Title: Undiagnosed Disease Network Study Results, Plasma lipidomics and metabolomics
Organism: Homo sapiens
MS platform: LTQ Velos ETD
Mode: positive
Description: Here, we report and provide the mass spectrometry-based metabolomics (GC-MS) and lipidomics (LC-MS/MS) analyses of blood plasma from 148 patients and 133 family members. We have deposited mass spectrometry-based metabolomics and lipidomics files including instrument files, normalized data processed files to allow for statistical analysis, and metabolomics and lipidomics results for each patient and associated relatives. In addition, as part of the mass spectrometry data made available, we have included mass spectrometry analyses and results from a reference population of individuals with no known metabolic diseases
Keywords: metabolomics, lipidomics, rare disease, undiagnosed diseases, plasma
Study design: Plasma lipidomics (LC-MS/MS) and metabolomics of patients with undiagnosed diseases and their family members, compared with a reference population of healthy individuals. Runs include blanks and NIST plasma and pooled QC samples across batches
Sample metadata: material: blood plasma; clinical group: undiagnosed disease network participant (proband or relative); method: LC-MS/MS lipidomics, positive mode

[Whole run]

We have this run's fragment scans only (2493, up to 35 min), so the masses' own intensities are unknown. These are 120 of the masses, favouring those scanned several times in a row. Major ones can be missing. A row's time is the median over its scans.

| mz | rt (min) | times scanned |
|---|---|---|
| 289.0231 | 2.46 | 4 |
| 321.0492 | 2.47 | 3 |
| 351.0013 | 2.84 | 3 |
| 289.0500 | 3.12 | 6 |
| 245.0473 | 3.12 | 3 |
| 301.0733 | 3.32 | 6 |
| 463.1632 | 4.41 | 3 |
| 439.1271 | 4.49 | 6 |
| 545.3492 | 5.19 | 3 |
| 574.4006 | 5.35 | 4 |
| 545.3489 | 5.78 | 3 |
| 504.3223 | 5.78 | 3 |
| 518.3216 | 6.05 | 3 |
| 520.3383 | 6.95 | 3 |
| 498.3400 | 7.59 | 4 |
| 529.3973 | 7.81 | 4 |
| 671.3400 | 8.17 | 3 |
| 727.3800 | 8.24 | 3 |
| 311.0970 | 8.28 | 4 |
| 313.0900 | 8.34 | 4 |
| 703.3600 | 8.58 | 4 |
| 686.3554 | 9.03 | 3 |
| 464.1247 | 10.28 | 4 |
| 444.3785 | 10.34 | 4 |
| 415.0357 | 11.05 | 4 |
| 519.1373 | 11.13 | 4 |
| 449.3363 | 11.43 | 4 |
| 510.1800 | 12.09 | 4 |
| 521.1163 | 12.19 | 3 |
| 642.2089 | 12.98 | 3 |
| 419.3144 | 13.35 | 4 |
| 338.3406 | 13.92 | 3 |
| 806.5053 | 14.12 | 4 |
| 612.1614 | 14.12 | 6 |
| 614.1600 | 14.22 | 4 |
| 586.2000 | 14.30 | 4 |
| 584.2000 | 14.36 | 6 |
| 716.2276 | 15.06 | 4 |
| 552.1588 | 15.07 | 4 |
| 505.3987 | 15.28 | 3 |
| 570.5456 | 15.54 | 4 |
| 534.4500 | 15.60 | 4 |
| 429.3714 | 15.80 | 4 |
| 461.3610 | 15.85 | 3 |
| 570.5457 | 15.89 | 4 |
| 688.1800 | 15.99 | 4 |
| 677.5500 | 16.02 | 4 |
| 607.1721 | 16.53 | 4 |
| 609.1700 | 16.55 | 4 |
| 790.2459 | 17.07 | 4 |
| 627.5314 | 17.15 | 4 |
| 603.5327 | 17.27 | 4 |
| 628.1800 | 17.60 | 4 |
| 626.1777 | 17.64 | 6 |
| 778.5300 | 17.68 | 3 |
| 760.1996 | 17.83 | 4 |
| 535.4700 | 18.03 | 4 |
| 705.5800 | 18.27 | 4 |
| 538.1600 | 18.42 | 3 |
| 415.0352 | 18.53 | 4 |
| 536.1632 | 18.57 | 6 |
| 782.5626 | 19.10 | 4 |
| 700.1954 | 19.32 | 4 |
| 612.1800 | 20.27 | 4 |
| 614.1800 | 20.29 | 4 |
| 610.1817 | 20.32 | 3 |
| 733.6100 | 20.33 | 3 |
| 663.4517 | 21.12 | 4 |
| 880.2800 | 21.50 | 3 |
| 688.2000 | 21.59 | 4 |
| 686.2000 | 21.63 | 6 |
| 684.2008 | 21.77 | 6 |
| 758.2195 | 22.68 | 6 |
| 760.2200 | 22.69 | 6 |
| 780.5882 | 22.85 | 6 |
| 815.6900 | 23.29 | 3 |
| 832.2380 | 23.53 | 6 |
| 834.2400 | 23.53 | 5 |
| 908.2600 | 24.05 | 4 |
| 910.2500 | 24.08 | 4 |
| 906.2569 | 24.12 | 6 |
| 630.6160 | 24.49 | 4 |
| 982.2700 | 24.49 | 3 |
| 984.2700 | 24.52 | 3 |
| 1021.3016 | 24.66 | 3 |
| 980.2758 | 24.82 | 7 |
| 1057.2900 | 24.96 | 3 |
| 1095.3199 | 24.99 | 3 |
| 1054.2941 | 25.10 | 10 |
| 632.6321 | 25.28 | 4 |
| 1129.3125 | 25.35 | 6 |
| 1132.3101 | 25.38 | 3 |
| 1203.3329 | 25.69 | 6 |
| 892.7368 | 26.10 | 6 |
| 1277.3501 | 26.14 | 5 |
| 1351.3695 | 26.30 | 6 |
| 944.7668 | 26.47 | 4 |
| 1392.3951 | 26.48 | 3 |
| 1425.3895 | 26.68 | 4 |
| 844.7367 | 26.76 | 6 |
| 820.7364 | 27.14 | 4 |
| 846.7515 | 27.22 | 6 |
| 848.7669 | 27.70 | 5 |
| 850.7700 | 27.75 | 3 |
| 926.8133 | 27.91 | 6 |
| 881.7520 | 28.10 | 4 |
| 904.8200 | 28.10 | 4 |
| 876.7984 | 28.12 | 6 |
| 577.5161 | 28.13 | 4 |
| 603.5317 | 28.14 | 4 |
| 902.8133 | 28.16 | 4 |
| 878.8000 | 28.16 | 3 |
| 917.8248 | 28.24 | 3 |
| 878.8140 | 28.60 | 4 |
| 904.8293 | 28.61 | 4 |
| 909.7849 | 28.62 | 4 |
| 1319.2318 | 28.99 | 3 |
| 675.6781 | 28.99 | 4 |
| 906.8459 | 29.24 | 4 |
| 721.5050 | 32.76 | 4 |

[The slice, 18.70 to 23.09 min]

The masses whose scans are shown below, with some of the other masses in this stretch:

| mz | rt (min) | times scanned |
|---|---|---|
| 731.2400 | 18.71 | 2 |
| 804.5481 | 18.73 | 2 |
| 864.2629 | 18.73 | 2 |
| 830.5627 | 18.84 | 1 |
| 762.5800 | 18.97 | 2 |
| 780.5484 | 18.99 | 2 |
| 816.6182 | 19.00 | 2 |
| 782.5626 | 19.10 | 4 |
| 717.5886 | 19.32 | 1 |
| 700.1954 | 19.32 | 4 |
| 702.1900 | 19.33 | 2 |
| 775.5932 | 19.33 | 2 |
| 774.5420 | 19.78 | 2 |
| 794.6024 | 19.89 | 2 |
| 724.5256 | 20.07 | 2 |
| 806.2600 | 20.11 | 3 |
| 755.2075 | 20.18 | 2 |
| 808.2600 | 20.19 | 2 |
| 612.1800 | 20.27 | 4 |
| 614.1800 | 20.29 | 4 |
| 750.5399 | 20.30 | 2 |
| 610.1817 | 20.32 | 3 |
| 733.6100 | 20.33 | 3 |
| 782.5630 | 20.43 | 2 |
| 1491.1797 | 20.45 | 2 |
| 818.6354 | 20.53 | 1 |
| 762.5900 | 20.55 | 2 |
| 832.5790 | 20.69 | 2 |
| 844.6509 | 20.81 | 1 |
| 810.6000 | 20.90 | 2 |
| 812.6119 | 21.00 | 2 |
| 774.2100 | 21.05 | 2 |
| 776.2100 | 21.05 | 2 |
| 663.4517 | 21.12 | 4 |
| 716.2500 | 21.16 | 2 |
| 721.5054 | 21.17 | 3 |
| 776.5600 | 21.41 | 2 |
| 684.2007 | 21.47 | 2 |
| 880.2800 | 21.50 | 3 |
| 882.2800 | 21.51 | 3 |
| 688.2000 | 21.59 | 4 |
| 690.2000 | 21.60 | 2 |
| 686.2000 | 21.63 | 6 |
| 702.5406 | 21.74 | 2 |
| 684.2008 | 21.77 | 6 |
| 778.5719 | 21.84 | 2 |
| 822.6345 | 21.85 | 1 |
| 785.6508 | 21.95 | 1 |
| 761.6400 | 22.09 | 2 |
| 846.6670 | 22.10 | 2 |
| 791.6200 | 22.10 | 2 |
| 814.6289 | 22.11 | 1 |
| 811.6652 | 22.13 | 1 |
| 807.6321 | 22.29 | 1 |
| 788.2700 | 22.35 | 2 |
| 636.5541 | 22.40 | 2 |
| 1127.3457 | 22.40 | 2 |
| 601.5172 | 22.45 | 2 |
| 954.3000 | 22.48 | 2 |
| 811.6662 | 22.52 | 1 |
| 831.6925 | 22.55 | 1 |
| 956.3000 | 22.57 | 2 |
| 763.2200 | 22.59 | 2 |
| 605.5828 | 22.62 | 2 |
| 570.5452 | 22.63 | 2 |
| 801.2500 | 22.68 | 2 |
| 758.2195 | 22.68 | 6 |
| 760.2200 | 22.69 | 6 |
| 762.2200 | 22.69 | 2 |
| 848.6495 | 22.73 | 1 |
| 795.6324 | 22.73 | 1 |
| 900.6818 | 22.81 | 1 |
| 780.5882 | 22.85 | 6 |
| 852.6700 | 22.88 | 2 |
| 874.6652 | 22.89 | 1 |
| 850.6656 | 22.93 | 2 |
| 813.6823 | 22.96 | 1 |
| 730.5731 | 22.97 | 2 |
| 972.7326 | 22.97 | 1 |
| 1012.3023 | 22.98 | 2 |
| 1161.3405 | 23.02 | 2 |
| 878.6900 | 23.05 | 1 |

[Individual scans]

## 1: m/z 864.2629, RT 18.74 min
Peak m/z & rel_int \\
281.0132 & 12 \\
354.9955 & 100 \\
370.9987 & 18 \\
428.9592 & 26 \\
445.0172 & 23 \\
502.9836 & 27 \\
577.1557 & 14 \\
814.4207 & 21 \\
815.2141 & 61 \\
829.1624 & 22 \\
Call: Likely siloxane background ion. This scan alone may not settle the call. Estimated probability 0.93.

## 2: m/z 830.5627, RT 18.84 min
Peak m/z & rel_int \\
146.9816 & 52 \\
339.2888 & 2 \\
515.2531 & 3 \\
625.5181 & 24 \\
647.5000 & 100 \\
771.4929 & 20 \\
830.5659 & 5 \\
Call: C46H82NNaO8P+; most likely C46H82NO8P as [M+Na]+. No structure assigned. Estimated probability 0.78. Likely class: Glycerophospholipids.
Assigned peaks:
- 830.5659: C46H82NNaO8P+ precursor
- 771.4929: C43H73NaO8P+ loss of C3H9N
- 146.9816: C2H5NaO4P+

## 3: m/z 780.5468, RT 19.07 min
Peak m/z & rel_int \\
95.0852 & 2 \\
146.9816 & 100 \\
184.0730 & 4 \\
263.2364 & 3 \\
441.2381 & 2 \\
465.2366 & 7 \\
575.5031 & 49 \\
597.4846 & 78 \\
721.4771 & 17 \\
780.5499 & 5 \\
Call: C42H80NNaO8P+; most likely C42H80NO8P as [M+Na]+. No structure assigned. Estimated probability 0.83. Likely class: Glycerophospholipids.
Assigned peaks:
- 780.5499: C42H80NNaO8P+ precursor
- 721.4771: C39H71NaO8P+ loss of C3H9N
- 575.5031: C37H67O4+
- 465.2366: C23H39NaO6P+
- 146.9816: C2H5NaO4P+

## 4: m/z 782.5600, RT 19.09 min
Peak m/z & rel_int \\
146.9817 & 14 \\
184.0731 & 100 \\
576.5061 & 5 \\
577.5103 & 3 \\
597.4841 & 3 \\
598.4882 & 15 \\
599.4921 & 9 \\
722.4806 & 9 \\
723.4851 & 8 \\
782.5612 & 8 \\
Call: Best ion formula, uncertain: C42H82NNaO8P+. Estimated probability 0.64. Likely class: Glycerophospholipids.
Assigned peaks:
- 782.5612: C42H82NNaO8P+ precursor
- 146.9817: C2H5NaO4P+

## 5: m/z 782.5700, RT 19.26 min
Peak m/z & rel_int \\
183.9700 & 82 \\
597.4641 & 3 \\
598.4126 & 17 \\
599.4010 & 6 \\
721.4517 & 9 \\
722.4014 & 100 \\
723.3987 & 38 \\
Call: Best ion formula, uncertain: C44H81NO8P+. This scan alone may not settle the call. Some main peaks are unassigned, so the spectrum may be mixed.

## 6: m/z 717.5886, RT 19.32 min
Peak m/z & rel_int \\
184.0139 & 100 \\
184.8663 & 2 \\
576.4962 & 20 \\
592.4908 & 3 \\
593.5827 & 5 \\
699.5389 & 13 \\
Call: Best ion formula, uncertain: C40H82N2O6P+. This scan alone may not settle the call.

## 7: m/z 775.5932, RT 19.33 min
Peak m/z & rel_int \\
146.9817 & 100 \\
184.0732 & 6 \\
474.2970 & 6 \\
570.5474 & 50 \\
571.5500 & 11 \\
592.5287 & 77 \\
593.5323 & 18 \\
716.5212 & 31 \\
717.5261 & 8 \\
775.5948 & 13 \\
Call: Best ion formula, uncertain: C42H84N2O8P+. This scan alone may not settle the call. Estimated probability 0.80.
Assigned peaks:
- 775.5948: C42H84N2O8P+ precursor
- 716.5212: C39H75NO8P+ loss of C3H9N
- 592.5287: C37H70NO4+
- 474.2970: C24H45NO6P+
- 184.0732: C5H15NO4P+

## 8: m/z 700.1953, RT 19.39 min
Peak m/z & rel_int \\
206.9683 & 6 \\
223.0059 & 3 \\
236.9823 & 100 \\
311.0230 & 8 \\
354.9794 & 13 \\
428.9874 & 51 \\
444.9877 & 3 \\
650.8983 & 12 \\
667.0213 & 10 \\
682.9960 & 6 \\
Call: Likely siloxane background ion. This scan alone may not settle the call. Estimated probability 0.93.

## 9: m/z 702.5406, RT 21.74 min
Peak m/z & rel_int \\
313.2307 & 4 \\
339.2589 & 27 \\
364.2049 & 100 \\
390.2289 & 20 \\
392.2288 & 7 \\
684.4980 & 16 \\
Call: Best ion formula, uncertain: C39H77NO7P+. This scan alone may not settle the call.

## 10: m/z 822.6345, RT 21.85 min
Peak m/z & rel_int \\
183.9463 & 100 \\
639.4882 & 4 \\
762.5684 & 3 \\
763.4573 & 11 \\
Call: Best ion formula, uncertain: C48H89NO7P+. This scan alone may not settle the call. Some main peaks are unassigned, so the spectrum may be mixed.

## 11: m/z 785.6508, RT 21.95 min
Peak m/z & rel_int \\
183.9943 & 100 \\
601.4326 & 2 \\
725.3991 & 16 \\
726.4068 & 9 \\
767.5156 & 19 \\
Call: Best ion formula, uncertain: C45H90N2O6P+. This scan alone may not settle the call.

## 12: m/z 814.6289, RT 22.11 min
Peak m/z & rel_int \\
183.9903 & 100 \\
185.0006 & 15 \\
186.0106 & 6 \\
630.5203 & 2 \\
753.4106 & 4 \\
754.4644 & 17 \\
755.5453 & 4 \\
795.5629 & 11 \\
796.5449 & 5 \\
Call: Best ion formula, uncertain: C46H89NO8P+.

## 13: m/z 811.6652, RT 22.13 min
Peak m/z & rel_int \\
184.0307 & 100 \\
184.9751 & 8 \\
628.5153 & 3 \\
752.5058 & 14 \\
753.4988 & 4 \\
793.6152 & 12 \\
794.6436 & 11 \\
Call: Tentatively the lipid SM 42:3;O2 (C47H91N2O6P, [M+H]+). This scan alone may not settle the call. Estimated probability 0.67.
Assigned peaks:
- 794.6436: C47H89NO6P+ loss of NH3

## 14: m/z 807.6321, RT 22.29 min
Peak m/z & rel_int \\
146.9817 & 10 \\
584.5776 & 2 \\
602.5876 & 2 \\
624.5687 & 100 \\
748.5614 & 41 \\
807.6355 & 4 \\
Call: Tentatively the lipid SM 40:2;O2 (C45H89N2O6P, [M+Na]+). Estimated probability 0.51.
Assigned peaks:
- 807.6355: C45H89N2NaO6P+ precursor
- 748.5614: C42H80NNaO6P+ loss of C3H9N
- 146.9817: C2H5NaO4P+

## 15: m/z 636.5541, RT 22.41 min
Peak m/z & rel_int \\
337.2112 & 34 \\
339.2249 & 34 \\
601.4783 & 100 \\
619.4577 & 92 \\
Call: Best ion formula, uncertain: C39H74NO5+. This scan alone may not settle the call. Some main peaks are unassigned, so the spectrum may be mixed.

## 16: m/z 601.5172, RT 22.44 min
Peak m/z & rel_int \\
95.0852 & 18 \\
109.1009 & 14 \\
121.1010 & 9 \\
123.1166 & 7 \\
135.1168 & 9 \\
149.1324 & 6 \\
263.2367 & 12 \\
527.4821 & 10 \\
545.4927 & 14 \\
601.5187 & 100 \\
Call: Best ion formula, uncertain: C39H69O4+. Estimated probability 0.85.
Assigned peaks:
- 601.5187: C39H69O4+ precursor
- 545.4927: C36H65O3+ loss of C3H4O
- 527.4821: C36H63O2+ loss of C3H6O2
- 263.2367: C18H31O+
- 149.1324: C11H17+
- 135.1168: C10H15+
- 123.1166: C9H15+
- 121.1010: C9H13+
- 109.1009: C8H13+
- 95.0852: C7H11+

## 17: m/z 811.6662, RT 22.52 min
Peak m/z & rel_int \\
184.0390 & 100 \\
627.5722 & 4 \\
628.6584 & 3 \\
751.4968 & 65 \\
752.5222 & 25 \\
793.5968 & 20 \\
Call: Best ion formula, uncertain: C47H92N2O6P+. Some main peaks are unassigned, so the spectrum may be mixed.

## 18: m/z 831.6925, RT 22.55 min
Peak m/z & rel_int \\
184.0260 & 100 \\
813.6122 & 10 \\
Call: Best ion formula, uncertain: C47H96N2O7P+. This scan alone may not settle the call.

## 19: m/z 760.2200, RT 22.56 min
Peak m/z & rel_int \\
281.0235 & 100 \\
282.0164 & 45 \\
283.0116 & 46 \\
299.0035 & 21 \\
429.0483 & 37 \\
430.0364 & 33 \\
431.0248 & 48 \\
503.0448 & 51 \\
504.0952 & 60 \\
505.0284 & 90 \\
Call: Likely siloxane background ion. This scan alone may not settle the call. Estimated probability 0.93.

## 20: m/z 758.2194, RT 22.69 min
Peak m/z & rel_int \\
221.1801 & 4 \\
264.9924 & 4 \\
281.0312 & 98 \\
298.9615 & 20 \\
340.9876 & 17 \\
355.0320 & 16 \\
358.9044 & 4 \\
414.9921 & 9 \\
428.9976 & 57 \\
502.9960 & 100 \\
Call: Likely siloxane background ion. This scan alone may not settle the call. Estimated probability 0.93.

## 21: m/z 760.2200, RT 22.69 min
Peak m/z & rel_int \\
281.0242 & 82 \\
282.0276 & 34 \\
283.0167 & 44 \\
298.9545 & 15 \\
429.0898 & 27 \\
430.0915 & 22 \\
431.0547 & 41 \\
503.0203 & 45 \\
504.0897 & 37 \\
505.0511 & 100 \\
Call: Likely siloxane background ion. This scan alone may not settle the call. Estimated probability 0.93.

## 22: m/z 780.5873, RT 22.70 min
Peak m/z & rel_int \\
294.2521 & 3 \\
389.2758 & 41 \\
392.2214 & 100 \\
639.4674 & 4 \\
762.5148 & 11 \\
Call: Best ion formula, uncertain: C45H83NO7P+.
Assigned peaks:
- 392.2214: C25H30NO3+

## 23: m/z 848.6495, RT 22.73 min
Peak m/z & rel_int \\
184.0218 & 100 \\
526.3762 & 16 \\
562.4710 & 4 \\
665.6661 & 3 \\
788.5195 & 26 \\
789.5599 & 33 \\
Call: Best ion formula, uncertain: C50H91NO7P+. This scan alone may not settle the call. Some main peaks are unassigned, so the spectrum may be mixed.

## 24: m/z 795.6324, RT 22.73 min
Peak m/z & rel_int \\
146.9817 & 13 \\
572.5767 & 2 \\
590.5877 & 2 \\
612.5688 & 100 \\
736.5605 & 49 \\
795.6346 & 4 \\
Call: C44H89N2NaO6P+; most likely C44H89N2O6P as [M+Na]+. No structure assigned. Estimated probability 0.76. Likely class: Sphingolipids.
Assigned peaks:
- 795.6346: C44H89N2NaO6P+ precursor
- 736.5605: C41H80NNaO6P+ loss of C3H9N
- 146.9817: C2H5NaO4P+

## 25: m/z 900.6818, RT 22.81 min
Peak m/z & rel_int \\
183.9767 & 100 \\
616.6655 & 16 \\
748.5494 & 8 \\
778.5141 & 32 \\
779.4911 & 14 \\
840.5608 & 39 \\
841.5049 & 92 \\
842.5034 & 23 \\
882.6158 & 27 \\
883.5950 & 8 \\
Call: Best ion formula, uncertain: C54H95NO7P+. This scan alone may not settle the call.

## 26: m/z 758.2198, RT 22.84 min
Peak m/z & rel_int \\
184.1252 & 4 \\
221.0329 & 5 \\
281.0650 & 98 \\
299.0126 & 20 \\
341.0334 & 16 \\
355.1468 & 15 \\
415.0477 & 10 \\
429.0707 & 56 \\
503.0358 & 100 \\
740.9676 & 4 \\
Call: Likely siloxane background ion. This scan alone may not settle the call. Estimated probability 0.93.

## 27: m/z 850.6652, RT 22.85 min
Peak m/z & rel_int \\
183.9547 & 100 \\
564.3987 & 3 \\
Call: Best ion formula, uncertain: C50H93NO7P+. Estimated probability 0.85. Likely class: Glycerophospholipids. This scan alone may not settle the call.

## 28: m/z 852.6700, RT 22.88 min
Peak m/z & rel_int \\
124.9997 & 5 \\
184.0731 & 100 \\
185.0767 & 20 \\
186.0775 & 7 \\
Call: Tentatively the lipid PC O-42:5 (C50H92NO7P, [M+H]+). What was isolated is the M+2 isotope of that ion. Estimated probability 0.51.

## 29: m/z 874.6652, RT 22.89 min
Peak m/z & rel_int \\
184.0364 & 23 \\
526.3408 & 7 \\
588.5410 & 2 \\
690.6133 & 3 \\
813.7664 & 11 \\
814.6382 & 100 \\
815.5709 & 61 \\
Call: Best ion formula, uncertain: C52H93NO7P+. This scan alone may not settle the call. Some main peaks are unassigned, so the spectrum may be mixed.

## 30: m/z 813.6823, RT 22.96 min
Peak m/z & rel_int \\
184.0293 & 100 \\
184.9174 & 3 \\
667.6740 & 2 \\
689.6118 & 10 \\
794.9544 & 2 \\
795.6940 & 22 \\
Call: Best ion formula, uncertain: C47H94N2O6P+.

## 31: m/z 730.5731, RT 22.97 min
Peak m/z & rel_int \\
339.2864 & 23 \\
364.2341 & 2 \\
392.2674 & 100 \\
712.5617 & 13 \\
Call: Best ion formula, uncertain: C41H81NO7P+. Estimated probability 0.75. Likely class: Glycerophospholipids.
Assigned peaks:
- 712.5617: C41H79NO6P+ loss of H2O

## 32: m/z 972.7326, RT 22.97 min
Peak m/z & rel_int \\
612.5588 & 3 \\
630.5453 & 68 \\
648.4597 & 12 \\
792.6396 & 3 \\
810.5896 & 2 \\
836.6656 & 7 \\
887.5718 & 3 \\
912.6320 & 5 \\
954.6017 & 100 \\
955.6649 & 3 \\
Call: Composition C54H102NO13+; not identified further. This scan alone may not settle the call. Some main peaks are unassigned, so the spectrum may be mixed.

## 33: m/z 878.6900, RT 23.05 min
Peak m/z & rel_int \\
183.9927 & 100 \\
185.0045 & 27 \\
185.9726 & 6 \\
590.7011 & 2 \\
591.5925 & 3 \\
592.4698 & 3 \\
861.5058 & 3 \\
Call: Best ion formula, uncertain: C52H95NO7P+. What was isolated is the M+2 isotope of that ion. Estimated probability 0.56.

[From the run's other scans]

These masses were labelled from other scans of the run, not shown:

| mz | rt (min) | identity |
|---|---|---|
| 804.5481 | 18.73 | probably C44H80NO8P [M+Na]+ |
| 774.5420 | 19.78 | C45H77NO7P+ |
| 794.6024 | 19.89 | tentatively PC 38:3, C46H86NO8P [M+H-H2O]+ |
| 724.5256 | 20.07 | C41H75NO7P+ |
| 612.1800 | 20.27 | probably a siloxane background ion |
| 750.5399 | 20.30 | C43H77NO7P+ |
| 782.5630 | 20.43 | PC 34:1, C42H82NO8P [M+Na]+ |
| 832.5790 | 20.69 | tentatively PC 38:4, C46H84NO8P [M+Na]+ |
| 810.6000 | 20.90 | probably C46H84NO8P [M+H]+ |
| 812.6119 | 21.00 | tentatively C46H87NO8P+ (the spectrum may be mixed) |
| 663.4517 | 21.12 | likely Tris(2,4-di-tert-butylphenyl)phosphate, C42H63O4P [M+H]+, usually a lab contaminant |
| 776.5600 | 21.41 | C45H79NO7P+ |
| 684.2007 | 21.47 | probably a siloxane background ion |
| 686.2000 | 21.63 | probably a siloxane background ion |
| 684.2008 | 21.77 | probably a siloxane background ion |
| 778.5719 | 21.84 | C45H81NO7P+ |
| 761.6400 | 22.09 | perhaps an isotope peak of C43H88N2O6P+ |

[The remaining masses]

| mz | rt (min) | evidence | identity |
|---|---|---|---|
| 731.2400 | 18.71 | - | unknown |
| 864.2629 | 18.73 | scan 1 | probably a siloxane background ion |
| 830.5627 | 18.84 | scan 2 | probably C46H82NO8P [M+Na]+ |
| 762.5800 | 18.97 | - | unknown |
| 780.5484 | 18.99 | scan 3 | probably C42H80NO8P [M+Na]+ |
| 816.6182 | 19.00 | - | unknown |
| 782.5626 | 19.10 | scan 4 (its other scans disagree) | tentatively C42H82NNaO8P+ |
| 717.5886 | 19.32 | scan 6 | tentatively C40H82N2O6P+ |
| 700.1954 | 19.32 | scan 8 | probably a siloxane background ion |
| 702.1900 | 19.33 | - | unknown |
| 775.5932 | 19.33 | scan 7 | tentatively C42H84N2O8P+ |
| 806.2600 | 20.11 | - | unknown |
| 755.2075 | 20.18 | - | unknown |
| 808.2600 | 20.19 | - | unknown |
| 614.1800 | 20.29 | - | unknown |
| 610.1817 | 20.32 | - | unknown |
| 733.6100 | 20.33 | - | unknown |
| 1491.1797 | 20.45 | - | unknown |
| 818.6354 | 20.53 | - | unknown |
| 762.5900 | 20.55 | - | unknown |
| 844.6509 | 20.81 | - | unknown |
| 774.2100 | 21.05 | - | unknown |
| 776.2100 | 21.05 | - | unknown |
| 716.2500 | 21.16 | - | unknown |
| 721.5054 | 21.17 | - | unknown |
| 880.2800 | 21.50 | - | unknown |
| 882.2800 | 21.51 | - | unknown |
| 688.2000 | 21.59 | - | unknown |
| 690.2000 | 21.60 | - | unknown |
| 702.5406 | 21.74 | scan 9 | tentatively C39H77NO7P+ |
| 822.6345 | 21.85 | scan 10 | tentatively C48H89NO7P+ (the spectrum may be mixed) |
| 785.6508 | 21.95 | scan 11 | tentatively C45H90N2O6P+ |
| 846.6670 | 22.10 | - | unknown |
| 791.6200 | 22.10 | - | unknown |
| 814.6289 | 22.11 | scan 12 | tentatively C46H89NO8P+ |
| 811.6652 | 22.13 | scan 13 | tentatively SM 42:3;O2, C47H91N2O6P [M+H]+ |
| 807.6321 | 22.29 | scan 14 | tentatively SM 40:2;O2, C45H89N2O6P [M+Na]+ |
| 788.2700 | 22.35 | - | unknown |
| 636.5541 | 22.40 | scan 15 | tentatively C39H74NO5+ (the spectrum may be mixed) |
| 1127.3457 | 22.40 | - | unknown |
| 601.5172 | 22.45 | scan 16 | tentatively C39H69O4+ |
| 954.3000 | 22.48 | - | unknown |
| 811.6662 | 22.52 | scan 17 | tentatively C47H92N2O6P+ (the spectrum may be mixed) |
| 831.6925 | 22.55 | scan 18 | tentatively C47H96N2O7P+ |
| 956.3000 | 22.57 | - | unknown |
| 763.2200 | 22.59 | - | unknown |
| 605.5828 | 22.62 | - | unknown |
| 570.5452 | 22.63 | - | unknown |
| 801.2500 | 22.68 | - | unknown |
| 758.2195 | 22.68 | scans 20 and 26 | probably a siloxane background ion |
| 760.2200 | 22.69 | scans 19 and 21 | probably a siloxane background ion |
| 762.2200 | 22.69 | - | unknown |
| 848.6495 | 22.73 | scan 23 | tentatively C50H91NO7P+ (the spectrum may be mixed) |
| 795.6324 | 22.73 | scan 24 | probably C44H89N2O6P [M+Na]+ |
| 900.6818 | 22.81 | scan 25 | tentatively C54H95NO7P+ |
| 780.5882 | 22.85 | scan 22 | tentatively C45H83NO7P+ |
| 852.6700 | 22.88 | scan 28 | perhaps an isotope peak of C50H93NO7P+ |
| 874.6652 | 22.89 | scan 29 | tentatively C52H93NO7P+ (the spectrum may be mixed) |
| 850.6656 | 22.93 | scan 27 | tentatively C50H93NO7P+ |
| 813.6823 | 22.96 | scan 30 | tentatively C47H94N2O6P+ |
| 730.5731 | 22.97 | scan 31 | tentatively C41H81NO7P+ |
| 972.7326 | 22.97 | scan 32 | probably C54H102NO13+ (the spectrum may be mixed) |
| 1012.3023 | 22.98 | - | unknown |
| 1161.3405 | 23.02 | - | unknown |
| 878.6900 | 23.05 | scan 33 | perhaps an isotope peak of C52H95NO7P+ |